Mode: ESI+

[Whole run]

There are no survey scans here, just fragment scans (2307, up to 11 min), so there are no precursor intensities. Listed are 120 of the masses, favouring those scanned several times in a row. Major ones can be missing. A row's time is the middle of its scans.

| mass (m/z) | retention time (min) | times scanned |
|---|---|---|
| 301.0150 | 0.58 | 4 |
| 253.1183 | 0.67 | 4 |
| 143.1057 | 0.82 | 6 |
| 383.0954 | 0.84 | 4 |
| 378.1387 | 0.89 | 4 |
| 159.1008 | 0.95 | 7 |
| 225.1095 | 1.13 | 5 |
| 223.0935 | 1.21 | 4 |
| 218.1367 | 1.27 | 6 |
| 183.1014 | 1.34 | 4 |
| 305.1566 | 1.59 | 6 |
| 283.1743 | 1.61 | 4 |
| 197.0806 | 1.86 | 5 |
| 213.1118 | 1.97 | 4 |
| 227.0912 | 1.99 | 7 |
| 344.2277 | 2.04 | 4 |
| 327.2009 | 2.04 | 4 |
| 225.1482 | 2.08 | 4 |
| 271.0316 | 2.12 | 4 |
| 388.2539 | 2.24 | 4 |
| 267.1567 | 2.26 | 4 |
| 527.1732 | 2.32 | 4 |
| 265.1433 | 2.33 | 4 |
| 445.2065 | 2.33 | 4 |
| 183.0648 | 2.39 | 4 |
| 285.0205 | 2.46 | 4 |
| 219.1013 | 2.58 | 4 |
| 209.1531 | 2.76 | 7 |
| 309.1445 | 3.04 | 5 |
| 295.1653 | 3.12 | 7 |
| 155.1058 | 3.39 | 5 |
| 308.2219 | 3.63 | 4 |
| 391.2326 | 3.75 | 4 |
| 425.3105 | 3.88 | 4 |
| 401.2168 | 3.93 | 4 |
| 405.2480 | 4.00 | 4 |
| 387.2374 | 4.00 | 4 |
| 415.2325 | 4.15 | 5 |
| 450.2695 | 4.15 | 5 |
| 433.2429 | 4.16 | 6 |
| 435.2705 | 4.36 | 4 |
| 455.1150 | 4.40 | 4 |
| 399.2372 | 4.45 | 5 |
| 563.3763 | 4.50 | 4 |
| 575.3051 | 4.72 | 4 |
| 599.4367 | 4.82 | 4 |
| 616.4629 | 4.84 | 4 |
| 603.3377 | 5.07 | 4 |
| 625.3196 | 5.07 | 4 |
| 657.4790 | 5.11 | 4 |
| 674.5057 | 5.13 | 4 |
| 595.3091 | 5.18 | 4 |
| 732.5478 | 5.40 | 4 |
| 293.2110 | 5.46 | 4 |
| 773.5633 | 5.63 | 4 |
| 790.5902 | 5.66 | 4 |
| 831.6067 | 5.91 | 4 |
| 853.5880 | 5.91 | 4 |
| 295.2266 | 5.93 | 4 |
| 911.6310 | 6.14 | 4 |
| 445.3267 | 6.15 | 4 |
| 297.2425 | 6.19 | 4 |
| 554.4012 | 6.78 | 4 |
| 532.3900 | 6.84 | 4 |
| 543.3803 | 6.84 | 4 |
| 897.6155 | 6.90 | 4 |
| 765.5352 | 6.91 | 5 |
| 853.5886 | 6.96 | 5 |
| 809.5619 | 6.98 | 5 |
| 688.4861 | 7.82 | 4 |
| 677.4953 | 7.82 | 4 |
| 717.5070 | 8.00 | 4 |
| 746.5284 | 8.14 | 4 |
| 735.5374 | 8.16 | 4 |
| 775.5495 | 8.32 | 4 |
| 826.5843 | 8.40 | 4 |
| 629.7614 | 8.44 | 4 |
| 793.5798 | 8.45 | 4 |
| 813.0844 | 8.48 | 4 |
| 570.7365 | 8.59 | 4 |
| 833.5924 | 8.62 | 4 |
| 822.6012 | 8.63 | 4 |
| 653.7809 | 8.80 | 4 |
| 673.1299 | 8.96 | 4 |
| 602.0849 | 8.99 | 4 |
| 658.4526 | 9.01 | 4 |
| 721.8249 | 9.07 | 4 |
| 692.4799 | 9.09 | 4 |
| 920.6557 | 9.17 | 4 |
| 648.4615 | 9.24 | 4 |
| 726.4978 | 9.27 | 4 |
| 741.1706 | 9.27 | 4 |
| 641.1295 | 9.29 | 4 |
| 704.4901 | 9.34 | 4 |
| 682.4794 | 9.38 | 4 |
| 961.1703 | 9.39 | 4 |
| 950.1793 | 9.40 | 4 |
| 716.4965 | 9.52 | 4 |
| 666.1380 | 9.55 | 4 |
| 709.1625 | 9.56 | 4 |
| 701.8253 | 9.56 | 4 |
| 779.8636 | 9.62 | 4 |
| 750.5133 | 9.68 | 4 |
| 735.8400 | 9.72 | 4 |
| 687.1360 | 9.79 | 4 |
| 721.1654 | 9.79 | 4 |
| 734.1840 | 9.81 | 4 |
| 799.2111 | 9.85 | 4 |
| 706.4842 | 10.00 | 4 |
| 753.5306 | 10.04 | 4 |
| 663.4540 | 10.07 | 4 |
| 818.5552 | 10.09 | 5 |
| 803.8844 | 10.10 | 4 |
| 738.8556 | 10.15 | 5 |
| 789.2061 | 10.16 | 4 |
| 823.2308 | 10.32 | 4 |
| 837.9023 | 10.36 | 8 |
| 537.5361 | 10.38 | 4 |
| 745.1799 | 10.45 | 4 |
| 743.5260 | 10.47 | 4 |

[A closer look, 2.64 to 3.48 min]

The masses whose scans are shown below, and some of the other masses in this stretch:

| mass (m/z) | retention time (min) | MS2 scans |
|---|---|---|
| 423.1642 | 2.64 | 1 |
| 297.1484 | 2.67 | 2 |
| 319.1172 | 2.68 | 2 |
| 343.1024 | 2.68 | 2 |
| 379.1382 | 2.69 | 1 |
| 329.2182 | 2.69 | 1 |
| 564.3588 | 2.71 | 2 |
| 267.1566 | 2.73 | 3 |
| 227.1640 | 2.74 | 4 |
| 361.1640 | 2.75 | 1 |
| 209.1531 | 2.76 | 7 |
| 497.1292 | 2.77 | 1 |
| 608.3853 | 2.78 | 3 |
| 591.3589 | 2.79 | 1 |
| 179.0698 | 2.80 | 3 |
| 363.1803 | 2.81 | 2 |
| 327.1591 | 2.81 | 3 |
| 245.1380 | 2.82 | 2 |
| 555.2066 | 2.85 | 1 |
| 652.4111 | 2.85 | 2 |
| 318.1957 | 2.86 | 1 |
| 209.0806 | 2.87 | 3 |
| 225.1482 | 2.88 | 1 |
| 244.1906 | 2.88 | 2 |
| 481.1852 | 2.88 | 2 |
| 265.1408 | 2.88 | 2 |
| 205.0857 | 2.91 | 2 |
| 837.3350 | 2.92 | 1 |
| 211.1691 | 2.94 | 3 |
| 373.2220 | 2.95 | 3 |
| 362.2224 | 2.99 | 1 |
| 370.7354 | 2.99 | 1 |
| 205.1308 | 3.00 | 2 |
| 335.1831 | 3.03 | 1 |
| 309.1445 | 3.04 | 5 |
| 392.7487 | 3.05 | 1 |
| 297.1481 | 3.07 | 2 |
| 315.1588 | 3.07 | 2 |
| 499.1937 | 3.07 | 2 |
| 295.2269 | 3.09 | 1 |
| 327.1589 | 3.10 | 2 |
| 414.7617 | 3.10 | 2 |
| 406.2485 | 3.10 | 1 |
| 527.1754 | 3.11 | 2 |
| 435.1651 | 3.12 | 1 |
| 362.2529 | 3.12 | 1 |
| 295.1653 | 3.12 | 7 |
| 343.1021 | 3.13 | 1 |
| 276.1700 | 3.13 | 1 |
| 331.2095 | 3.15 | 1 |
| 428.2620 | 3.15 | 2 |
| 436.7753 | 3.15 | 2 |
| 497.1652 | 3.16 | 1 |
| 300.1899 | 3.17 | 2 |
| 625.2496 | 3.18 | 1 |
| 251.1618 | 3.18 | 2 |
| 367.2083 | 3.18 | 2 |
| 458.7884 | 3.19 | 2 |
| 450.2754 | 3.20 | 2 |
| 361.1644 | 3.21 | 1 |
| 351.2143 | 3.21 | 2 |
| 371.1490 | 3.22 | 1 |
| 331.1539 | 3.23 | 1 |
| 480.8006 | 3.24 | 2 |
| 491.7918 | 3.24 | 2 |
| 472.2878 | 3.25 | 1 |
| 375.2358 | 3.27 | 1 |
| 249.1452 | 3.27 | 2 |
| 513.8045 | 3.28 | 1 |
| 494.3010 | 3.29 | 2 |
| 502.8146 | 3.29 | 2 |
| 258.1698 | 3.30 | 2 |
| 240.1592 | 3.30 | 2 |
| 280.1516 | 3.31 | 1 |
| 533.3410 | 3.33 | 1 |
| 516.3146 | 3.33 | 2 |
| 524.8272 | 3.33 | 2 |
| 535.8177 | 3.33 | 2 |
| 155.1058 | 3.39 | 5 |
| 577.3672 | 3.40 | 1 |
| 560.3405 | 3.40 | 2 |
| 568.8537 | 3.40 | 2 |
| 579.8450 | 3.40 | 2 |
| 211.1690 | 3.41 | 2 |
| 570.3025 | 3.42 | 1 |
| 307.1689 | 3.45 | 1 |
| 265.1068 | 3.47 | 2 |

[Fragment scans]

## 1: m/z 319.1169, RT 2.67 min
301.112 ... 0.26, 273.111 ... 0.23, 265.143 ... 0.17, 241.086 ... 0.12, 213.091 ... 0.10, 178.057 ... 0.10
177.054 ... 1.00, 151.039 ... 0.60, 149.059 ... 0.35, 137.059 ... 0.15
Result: Likely formula C17H18O6 ([M+H]+, ion C17H19O6+). Estimated probability 0.94.
Peak formulas, by exact mass:
137.059 C8H9O2+ loss of C9H10O4
149.059 C9H9O2+ loss of C8H10O4
151.039 C8H7O3+ loss of C9H12O3
177.054 C10H9O3+ loss of C7H10O3
213.091 C14H13O2+ loss of C3H6O4
241.086 C15H13O3+ loss of C2H6O3
273.111 C16H17O4+ loss of CH2O2
Candidates for C17H18O6 [M+H]+, with the chance of each:
COc1cc(C(=O)C(CO)c2ccc(O)c(OC)c2)ccc1O: 0.41
Erone, COc1cc(C(=O)C(CO)Oc2ccccc2OC)ccc1O: 0.18
COc1ccc(C(=O)C(O)Cc2ccc(O)c(OC)c2)c(O)c1: 0.07
COc1ccc(O)c(C(=O)C(CO)c2ccc(OC)c(O)c2)c1: 0.04
something else: 0.30

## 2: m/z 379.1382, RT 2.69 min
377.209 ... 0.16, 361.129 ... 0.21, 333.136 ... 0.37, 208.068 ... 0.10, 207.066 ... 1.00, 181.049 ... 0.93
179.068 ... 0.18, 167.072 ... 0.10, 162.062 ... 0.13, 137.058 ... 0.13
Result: The ion is C19H23O8+. A better scan would help confirm this.

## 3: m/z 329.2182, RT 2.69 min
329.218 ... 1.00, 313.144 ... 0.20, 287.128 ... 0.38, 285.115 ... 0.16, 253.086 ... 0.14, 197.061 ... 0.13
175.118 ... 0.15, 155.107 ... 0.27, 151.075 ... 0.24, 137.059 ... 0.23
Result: The ion is C15H29N4O4+. A better scan would help confirm this.

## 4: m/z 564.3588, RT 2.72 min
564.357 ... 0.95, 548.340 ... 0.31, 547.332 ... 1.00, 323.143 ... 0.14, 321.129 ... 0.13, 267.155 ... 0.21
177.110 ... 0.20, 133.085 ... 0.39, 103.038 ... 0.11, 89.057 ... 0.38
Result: [M+NH4]+ of C24H50O13, probably dodecaethylene glycol, OCCOCCOCCOCCOCCOCCOCCOCCOCCOCCOCCOCCO. A better scan would help confirm this. Estimated probability 0.78.
Peak formulas, by exact mass:
103.038 C4H7O3+
133.085 C6H13O3+
547.332 C24H51O13+ loss of NH3
564.357 C24H54NO13+ precursor
Candidates for C24H50O13 [M+NH4]+, with the chance of each:
dodecaethylene glycol, OCCOCCOCCOCCOCCOCCOCCOCCOCCOCCOCCOCCO: 0.78
COC(COCCOCCOCCOCCOCCOCCOCCOCCOCCOCCO)OC: 0.04
something else: 0.18

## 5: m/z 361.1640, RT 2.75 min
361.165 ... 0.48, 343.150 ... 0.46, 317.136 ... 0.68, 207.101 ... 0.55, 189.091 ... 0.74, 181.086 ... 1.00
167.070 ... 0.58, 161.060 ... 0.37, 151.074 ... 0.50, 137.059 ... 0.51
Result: The ion is C20H25O6+. Estimated probability 1.00.
Peak formulas, by exact mass:
137.059 C8H9O2+
151.074 C9H11O2+
167.070 C9H11O3+ loss of C11H14O3
181.086 C10H13O3+ loss of C10H12O3
189.091 C12H13O2+ loss of C8H12O4
207.101 C12H15O3+ loss of C8H10O3
317.136 C18H21O5+ loss of C2H4O

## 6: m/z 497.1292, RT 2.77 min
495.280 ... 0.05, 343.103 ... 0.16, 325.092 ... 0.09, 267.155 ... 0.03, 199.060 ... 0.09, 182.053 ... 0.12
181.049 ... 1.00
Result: Likely formula C22H24O13 ([M+H]+, ion C22H25O13+). Estimated probability 1.00. Class: Tannins.
Peak formulas, by exact mass:
181.049 C9H9O4+
199.060 C9H11O5+
325.092 C15H17O8+ loss of C7H8O5
343.103 C15H19O9+ loss of C7H6O4
Candidates for C22H24O13 [M+H]+, with the chance of each:
COc1cc(C(=O)OCC2OC(Oc3ccc(O)c(C(=O)O)c3)C(O)C(O)C2O)cc(OC)c1O: 0.24
something else: 0.76

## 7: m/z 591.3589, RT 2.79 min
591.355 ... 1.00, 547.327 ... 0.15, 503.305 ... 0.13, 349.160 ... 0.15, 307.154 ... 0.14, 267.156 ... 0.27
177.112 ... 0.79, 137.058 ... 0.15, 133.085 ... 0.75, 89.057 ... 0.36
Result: [M+H]+ of C26H54O14, probably HO-PEG13-OH, OCCOCCOCCOCCOCCOCCOCCOCCOCCOCCOCCOCCOCCO.

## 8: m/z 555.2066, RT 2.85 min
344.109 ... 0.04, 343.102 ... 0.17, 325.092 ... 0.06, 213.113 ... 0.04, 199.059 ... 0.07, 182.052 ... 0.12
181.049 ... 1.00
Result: Likely formula C26H34O13 ([M+H]+, ion C26H35O13+). Estimated probability 0.94. Class: Tannins.
Peak formulas, by exact mass:
181.049 C9H9O4+
325.092 C15H17O8+
343.102 C15H19O9+
Candidates for C26H34O13 [M+H]+, with the chance of each:
COc1cc(C(=O)OCC2OC(Oc3c(OC)cc(CCCO)cc3OC)C(O)C(O)C2O)cc(OC)c1O (in silico): 0.12
something else: 0.88

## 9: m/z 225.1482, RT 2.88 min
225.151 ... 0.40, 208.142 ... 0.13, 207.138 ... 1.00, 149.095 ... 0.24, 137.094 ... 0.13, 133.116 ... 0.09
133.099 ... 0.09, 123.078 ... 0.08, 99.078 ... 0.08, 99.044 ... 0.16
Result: The ion is C13H21O3+. Estimated probability 0.99.
Peak formulas, by exact mass:
99.044 C5H7O2+ loss of C8H14O
207.138 C13H19O2+ loss of H2O

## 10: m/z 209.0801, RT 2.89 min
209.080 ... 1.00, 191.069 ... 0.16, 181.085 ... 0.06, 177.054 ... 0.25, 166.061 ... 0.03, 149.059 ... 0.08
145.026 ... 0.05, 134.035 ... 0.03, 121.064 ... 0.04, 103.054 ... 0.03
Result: Likely formula C11H12O4 ([M+H]+, ion C11H13O4+). Estimated probability 0.92.
Peak formulas, by exact mass:
103.054 C8H7+ loss of C3H6O4
121.064 C8H9O+ loss of C3H4O3
134.035 C8H6O2+•
149.059 C9H9O2+ loss of C2H4O2
166.061 C9H10O3+•
177.054 C10H9O3+ loss of CH4O
181.085 C10H13O3+ loss of CO
191.069 C11H11O3+ loss of H2O
209.080 C11H13O4+ precursor
Candidates for C11H12O4 [M+H]+, with the chance of each:
Sinapaldehyde, COc1cc(C=CC=O)cc(OC)c1O: 0.33
Methyl ferulate, COC(=O)C=Cc1ccc(O)c(OC)c1: 0.04
something else: 0.63

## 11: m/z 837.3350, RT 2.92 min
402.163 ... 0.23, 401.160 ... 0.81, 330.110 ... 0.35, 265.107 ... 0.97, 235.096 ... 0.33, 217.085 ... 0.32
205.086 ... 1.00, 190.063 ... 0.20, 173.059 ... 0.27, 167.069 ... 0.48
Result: The ion is C44H53O16+. Estimated probability 1.00.
Peak formulas, by exact mass:
167.069 C9H11O3+
173.059 C11H9O2+
190.063 C11H10O3+•
205.086 C12H13O3+
217.085 C13H13O3+
235.096 C13H15O4+
265.107 C14H17O5+
330.110 C18H18O6+•
401.160 C22H25O7+

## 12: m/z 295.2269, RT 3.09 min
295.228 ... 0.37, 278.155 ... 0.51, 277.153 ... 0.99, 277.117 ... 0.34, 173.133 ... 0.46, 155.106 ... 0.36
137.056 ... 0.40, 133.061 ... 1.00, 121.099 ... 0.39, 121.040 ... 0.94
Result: Tentative composition C18H31O3+. A better scan would help confirm this. Much of the strong signal is not assigned to this ion.

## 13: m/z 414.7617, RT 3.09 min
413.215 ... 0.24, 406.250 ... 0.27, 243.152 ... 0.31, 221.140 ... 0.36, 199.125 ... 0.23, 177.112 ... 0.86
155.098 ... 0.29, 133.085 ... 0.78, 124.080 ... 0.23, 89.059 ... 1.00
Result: Low-mass fragments fit 89.059 C4H9O2+. Often a marker: 89.059 (polyethylene glycol unit); isomers are possible.

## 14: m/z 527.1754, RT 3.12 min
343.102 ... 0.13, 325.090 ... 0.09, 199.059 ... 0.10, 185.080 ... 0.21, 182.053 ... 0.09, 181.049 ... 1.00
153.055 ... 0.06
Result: [M+H]+ of C24H30O13; a weak lead is COc1cc(C(=O)OCC2OC(Oc3cc(OC)c(OC)c(OC)c3)C(O)C(O)C2O)cc(OC)c1O or something close to it. Estimated probability 0.53. Class: Tannins.
Peak formulas, by exact mass:
153.055 C8H9O3+
181.049 C9H9O4+
185.080 C9H13O4+
199.059 C9H11O5+
325.090 C15H17O8+
343.102 C15H19O9+ loss of C9H12O4
Candidates for C24H30O13 [M+H]+, with the chance of each:
COc1cc(C(=O)OCC2OC(Oc3cc(OC)c(OC)c(OC)c3)C(O)C(O)C2O)cc(OC)c1O: 0.12
COc1cc(OC)c(OC2OC(COC(=O)c3cc(OC)c(O)c(OC)c3)C(O)C(O)C2O)c(OC)c1 (in silico): 0.04
something else: 0.84

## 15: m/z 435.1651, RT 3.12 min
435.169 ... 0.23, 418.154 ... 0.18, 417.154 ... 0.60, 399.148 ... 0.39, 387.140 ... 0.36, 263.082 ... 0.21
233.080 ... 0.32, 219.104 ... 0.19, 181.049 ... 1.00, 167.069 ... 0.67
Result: Likely formula C22H26O9 ([M+H]+, ion C22H27O9+).

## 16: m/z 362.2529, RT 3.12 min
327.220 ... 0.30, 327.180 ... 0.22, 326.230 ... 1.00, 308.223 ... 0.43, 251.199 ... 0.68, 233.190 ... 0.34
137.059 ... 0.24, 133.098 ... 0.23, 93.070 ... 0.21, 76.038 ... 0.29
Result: The ion is C18H36NO6+. A better scan would help confirm this.

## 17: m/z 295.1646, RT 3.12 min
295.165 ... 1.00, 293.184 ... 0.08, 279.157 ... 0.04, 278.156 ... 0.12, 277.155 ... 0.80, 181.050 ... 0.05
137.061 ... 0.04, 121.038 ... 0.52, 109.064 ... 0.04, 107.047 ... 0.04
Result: Likely formula C15H22N2O4 ([M+H]+, ion C15H23N2O4+). A better scan would help confirm this. Estimated probability 0.75.
Peak formulas, by exact mass:
109.064 C7H9O+ loss of C8H14N2O3
181.050 C9H9O4+ loss of C6H14N2
277.155 C15H21N2O3+ loss of H2O
295.165 C15H23N2O4+ precursor

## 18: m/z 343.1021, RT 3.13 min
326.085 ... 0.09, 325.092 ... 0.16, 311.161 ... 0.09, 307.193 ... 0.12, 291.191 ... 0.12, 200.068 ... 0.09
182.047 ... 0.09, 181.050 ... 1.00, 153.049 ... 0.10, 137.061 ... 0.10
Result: Tentative composition C15H19O9+. Estimated probability 0.83.
Peak formulas, by exact mass:
181.050 C9H9O4+ loss of C6H10O5
325.092 C15H17O8+ loss of H2O

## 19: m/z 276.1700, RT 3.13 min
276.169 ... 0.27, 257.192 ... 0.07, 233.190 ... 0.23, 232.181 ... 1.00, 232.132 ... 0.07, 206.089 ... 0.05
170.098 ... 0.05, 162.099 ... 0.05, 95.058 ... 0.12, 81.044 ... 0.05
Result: Tentative composition C15H22N3O2+. Estimated probability 0.59.
Peak formulas, by exact mass:
81.044 C4H5N2+ loss of C11H17NO2
232.132 C14H18NO2+ loss of CH4N2
232.181 C14H22N3+ loss of CO2
276.169 C15H22N3O2+ precursor

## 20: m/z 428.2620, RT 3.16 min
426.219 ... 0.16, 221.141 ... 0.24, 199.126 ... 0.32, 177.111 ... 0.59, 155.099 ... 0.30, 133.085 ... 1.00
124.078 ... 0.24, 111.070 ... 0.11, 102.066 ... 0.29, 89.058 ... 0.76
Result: Tentative composition C22H38NO7+. A better scan would help confirm this.

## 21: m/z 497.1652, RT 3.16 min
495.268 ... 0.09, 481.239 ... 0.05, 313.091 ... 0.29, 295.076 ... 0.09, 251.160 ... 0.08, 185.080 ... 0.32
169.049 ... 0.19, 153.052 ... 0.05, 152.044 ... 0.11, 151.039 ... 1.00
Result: [M+H]+ of C23H28O12; a weak lead is COc1cc(C(=O)OCC2OC(Oc3cc(OC)c(OC)c(OC)c3)C(O)C(O)C2O)ccc1O or something close to it. Estimated probability 0.52.
Peak formulas, by exact mass:
151.039 C8H7O3+
169.049 C8H9O4+
185.080 C9H13O4+
313.091 C14H17O8+ loss of C9H12O4
Candidates for C23H28O12 [M+H]+, with the chance of each:
COc1cc(C(=O)OCC2OC(Oc3cc(OC)c(OC)c(OC)c3)C(O)C(O)C2O)ccc1O: 0.35
something else: 0.65

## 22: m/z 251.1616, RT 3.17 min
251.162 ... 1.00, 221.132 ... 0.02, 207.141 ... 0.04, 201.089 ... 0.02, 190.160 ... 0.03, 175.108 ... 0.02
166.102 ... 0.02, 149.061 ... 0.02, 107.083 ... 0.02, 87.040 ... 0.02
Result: Tentative composition C13H24NaO3+. A better scan would help confirm this.

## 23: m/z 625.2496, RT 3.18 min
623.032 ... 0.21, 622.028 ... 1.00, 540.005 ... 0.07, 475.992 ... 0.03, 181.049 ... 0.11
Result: Tentative composition C30H41O14+. Much of the strong signal is not assigned to this ion.

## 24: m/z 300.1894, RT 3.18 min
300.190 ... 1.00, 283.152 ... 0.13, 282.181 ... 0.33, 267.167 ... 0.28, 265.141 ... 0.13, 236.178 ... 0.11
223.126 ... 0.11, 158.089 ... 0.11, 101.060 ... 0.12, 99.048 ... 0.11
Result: Low-mass fragments fit 101.060 C5H9O2+.

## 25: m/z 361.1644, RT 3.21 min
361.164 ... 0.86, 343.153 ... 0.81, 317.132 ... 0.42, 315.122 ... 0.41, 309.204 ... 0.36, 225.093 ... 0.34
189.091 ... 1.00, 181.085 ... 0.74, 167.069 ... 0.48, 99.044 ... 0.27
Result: The ion is C20H25O6+. Estimated probability 1.00.
Peak formulas, by exact mass:
99.044 C5H7O2+
167.069 C9H11O3+ loss of C11H14O3
181.085 C10H13O3+ loss of C10H12O3
189.091 C12H13O2+ loss of C8H12O4
315.122 C18H19O5+ loss of C2H6O
343.153 C20H23O5+ loss of H2O
361.164 C20H25O6+ precursor

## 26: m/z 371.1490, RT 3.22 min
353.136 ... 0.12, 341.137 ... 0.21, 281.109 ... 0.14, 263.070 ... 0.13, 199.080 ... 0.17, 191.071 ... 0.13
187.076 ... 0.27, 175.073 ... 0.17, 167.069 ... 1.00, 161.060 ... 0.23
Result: The ion is C21H23O6+. Estimated probability 0.95.
Peak formulas, by exact mass:
161.060 C10H9O2+
167.069 C9H11O3+
187.076 C12H11O2+ loss of C9H12O4
191.071 C11H11O3+ loss of C10H12O3
341.137 C20H21O5+ loss of CH2O
353.136 C21H21O5+ loss of H2O

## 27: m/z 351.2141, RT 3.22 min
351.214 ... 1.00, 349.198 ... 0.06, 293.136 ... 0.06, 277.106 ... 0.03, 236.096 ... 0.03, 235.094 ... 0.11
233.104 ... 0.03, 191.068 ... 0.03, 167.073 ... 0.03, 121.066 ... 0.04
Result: Tentative composition C18H32NaO5+. The call may need more than this one scan.

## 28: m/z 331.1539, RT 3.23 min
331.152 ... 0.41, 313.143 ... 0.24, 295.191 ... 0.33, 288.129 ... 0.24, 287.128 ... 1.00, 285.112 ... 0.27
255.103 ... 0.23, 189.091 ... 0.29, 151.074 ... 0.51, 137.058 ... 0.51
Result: The ion is C19H23O5+. A better scan would help confirm this.

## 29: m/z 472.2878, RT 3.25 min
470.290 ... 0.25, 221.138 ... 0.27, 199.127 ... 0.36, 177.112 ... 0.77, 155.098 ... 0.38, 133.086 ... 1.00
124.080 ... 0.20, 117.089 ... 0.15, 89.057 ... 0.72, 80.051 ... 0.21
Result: Tentative composition C24H42NO8+. A better scan would help confirm this.

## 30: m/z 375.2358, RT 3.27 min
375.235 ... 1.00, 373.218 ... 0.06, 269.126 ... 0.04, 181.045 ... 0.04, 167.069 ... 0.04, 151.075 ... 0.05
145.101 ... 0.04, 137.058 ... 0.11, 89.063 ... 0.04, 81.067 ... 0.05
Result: Low-mass fragments fit 151.075 C9H11O2+, 145.101 C11H13+.

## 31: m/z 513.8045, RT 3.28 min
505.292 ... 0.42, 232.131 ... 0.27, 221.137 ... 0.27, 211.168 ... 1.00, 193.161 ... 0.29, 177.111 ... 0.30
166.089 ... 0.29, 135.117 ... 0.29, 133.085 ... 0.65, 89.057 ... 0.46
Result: Low-mass fragments fit 135.117 C10H15+.

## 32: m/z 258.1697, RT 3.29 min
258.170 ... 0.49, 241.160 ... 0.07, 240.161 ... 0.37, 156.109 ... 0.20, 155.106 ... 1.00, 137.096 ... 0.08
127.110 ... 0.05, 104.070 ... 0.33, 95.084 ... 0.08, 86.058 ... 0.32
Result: Likely formula C13H23NO4 ([M+H]+, ion C13H24NO4+). A better scan would help confirm this. Estimated probability 0.76.
Peak formulas, by exact mass:
95.084 C7H11+ loss of C6H13NO4
104.070 C4H10NO2+ loss of C9H14O2
137.096 C9H13O+ loss of C4H11NO3
155.106 C9H15O2+ loss of C4H9NO2
258.170 C13H24NO4+ precursor

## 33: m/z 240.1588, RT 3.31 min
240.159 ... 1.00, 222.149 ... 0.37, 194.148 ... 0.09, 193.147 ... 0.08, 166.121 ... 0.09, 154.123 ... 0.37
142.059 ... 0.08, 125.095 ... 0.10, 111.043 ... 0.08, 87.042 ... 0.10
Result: Tentative composition C13H22NO3+.

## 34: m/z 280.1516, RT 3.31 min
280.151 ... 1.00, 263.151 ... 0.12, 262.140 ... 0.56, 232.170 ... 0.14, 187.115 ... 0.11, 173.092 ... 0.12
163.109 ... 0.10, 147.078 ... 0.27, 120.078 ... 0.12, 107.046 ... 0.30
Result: Appears at about the same time as scan 32, and the two masses fit one molecule, C13H23NO4, as [M+H]+ there and [M+Na]+ here. That would make the ion C13H23NNaO4+.
Peak formulas, by exact mass:
107.046 C5H8NaO+ loss of C8H15NO3
120.078 C6H11NNa+ loss of C7H12O4
147.078 C8H12NaO+ loss of C5H11NO3
163.109 C9H16NaO+ loss of C4H7NO3
262.140 C13H21NNaO3+ loss of H2O
280.151 C13H23NNaO4+ precursor

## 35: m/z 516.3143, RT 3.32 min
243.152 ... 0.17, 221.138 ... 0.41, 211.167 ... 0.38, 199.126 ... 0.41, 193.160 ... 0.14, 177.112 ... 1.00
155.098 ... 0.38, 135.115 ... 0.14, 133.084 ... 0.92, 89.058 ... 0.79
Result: Tentative composition C26H46NO9+. A better scan would help confirm this. Much of the strong signal is not assigned to this ion.

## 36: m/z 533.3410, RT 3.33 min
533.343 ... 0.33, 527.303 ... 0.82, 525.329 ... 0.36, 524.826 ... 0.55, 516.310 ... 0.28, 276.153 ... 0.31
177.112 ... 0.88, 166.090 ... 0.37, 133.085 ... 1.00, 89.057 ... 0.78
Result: Low-mass fragments fit 133.085 C6H13O3+. Often a marker: 133.085 (polyethylene glycol unit); isomers are possible.

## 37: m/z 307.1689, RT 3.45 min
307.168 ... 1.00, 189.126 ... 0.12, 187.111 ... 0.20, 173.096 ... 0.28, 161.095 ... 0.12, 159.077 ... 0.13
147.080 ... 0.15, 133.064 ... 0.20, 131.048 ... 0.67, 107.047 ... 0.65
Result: The ion is C21H23O2+. Possibly formed in the source. Estimated probability 0.91.
Peak formulas, by exact mass:
131.048 C9H7O+ loss of C12H16O
133.064 C9H9O+ loss of C12H14O
147.080 C10H11O+ loss of C11H12O
161.095 C11H13O+ loss of C10H10O
173.096 C12H13O+ loss of C9H10O
187.111 C13H15O+ loss of C8H8O
307.168 C21H23O2+ precursor

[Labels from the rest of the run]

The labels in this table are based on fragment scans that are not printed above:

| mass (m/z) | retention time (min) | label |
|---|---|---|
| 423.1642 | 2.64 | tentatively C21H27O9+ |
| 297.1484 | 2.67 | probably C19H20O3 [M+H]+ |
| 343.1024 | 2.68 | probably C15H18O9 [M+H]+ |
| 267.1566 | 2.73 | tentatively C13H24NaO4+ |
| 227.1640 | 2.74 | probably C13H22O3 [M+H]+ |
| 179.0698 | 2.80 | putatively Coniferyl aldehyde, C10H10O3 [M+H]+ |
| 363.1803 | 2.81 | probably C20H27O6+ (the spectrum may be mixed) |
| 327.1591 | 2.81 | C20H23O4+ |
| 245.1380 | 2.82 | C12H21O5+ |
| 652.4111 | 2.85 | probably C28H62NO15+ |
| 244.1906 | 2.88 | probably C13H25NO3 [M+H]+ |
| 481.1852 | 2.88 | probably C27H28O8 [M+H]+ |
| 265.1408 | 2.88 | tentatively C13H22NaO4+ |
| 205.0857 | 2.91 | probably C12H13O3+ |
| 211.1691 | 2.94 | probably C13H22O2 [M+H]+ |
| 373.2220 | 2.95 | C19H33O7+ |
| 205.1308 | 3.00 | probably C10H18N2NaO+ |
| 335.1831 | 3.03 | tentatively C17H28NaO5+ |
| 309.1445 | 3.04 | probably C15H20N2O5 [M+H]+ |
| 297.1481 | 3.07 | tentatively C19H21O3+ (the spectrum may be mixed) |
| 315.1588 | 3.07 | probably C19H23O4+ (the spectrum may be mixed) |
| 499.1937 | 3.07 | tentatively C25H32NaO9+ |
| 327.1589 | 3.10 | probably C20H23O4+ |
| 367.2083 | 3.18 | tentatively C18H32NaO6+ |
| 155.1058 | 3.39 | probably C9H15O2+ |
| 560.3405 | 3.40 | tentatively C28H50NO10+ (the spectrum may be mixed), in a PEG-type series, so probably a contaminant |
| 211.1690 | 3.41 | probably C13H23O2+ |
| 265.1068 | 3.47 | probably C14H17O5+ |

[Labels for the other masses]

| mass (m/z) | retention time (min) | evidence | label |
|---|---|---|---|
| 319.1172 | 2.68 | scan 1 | probably C17H18O6 [M+H]+ |
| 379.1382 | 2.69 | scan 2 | probably C19H23O8+ |
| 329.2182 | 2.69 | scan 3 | probably C15H29N4O4+ |
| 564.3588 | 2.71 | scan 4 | likely dodecaethylene glycol, C24H50O13 [M+NH4]+, usually a lab contaminant |
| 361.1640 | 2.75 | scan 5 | C20H25O6+ |
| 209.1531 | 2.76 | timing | probably [M+H-H2O]+ of the molecule that gives 227.1640 (C13H22O3) |
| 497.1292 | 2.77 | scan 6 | probably C22H24O13 [M+H]+ |
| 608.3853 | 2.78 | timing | probably [M+NH4]+ of the molecule that gives 591.3589 (likely HO-PEG13-OH), usually a lab contaminant |
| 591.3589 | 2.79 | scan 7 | likely HO-PEG13-OH, C26H54O14 [M+H]+, usually a lab contaminant |
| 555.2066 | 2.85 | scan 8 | probably C26H34O13 [M+H]+ |
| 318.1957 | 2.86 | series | probably an ethoxylated polymer, one of a series with steps of C2H4O |
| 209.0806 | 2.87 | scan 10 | probably C11H12O4 [M+H]+ |
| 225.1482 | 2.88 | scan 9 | C13H21O3+ |
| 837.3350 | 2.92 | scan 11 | C44H53O16+ |
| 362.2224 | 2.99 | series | probably an ethoxylated polymer, one of a series with steps of C2H4O |
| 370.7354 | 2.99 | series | probably an ethoxylated polymer, one of a series with steps of C2H4O |
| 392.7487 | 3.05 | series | probably an ethoxylated polymer, one of a series with steps of C2H4O |
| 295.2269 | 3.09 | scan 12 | tentatively C18H31O3+ (the spectrum may be mixed) |
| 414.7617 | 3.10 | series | probably an ethoxylated polymer, one of a series with steps of C2H4O |
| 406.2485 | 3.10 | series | probably an ethoxylated polymer, one of a series with steps of C2H4O |
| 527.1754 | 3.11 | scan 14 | tentatively COc1cc(C(=O)OCC2OC(Oc3cc(OC)c(OC)c(OC)c3)C(O)C(O)C2O)cc(OC)c1O or an isomer, C24H30O13 [M+H]+ |
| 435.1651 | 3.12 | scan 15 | probably C22H26O9 [M+H]+ |
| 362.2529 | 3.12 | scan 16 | probably C18H36NO6+ |
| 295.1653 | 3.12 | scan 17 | probably C15H22N2O4 [M+H]+ |
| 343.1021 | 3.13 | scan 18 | tentatively C15H19O9+ |
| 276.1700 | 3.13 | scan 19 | tentatively C15H22N3O2+ |
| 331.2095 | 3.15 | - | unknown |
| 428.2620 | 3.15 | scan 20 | tentatively C22H38NO7+, in a PEG-type series, so probably a contaminant |
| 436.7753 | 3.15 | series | probably an ethoxylated polymer, one of a series with steps of C2H4O |
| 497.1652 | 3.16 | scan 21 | tentatively COc1cc(C(=O)OCC2OC(Oc3cc(OC)c(OC)c(OC)c3)C(O)C(O)C2O)ccc1O or an isomer, C23H28O12 [M+H]+ |
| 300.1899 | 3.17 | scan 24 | unknown |
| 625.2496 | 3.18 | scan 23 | tentatively C30H41O14+ (the spectrum may be mixed) |
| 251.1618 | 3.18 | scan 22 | tentatively C13H24NaO3+ |
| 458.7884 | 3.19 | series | probably an ethoxylated polymer, one of a series with steps of C2H4O |
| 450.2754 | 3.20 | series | probably an ethoxylated polymer, one of a series with steps of C2H4O |
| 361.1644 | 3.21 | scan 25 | C20H25O6+ |
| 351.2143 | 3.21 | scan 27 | tentatively C18H32NaO5+ |
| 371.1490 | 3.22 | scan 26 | C21H23O6+ |
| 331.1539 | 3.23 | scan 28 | probably C19H23O5+ |
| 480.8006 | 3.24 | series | probably an ethoxylated polymer, one of a series with steps of C2H4O |
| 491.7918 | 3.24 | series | probably an ethoxylated polymer, one of a series with steps of C2H4O |
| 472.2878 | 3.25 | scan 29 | tentatively C24H42NO8+, in a PEG-type series, so probably a contaminant |
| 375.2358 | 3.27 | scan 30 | unknown |
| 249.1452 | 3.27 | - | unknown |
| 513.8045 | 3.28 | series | probably an ethoxylated polymer, one of a series with steps of C2H4O |
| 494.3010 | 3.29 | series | probably an ethoxylated polymer, one of a series with steps of C2H4O |
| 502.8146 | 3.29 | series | probably an ethoxylated polymer, one of a series with steps of C2H4O |
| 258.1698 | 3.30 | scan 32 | probably C13H23NO4 [M+H]+ |
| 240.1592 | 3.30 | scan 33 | tentatively C13H22NO3+ |
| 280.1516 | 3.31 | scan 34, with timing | probably [M+Na]+ of the molecule that gives 258.1698 (C13H23NO4) |
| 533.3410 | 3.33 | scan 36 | unknown |
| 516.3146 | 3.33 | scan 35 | tentatively C26H46NO9+ (the spectrum may be mixed), in a PEG-type series, so probably a contaminant |
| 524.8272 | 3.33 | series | probably an ethoxylated polymer, one of a series with steps of C2H4O |
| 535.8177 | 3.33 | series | probably an ethoxylated polymer, one of a series with steps of C2H4O |
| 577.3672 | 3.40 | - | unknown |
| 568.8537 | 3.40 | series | probably an ethoxylated polymer, one of a series with steps of C2H4O |
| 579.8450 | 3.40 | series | probably an ethoxylated polymer, one of a series with steps of C2H4O |
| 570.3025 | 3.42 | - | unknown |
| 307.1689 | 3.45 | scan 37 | probably C21H23O2+ |

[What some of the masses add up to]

- At 2.74 min, 2 masses probably come from one molecule, C13H22O3: 227.1640 [M+H]+ and 209.1531 [M+H-H2O]+.
- At 2.79 min, 2 masses probably come from one molecule, likely HO-PEG13-OH (C26H54O14), usually a lab contaminant: 591.3589 [M+H]+ and 608.3853 [M+NH4]+.
- At 3.30 min, 2 masses probably come from one molecule, C13H23NO4: 258.1698 [M+H]+ and 280.1516 [M+Na]+.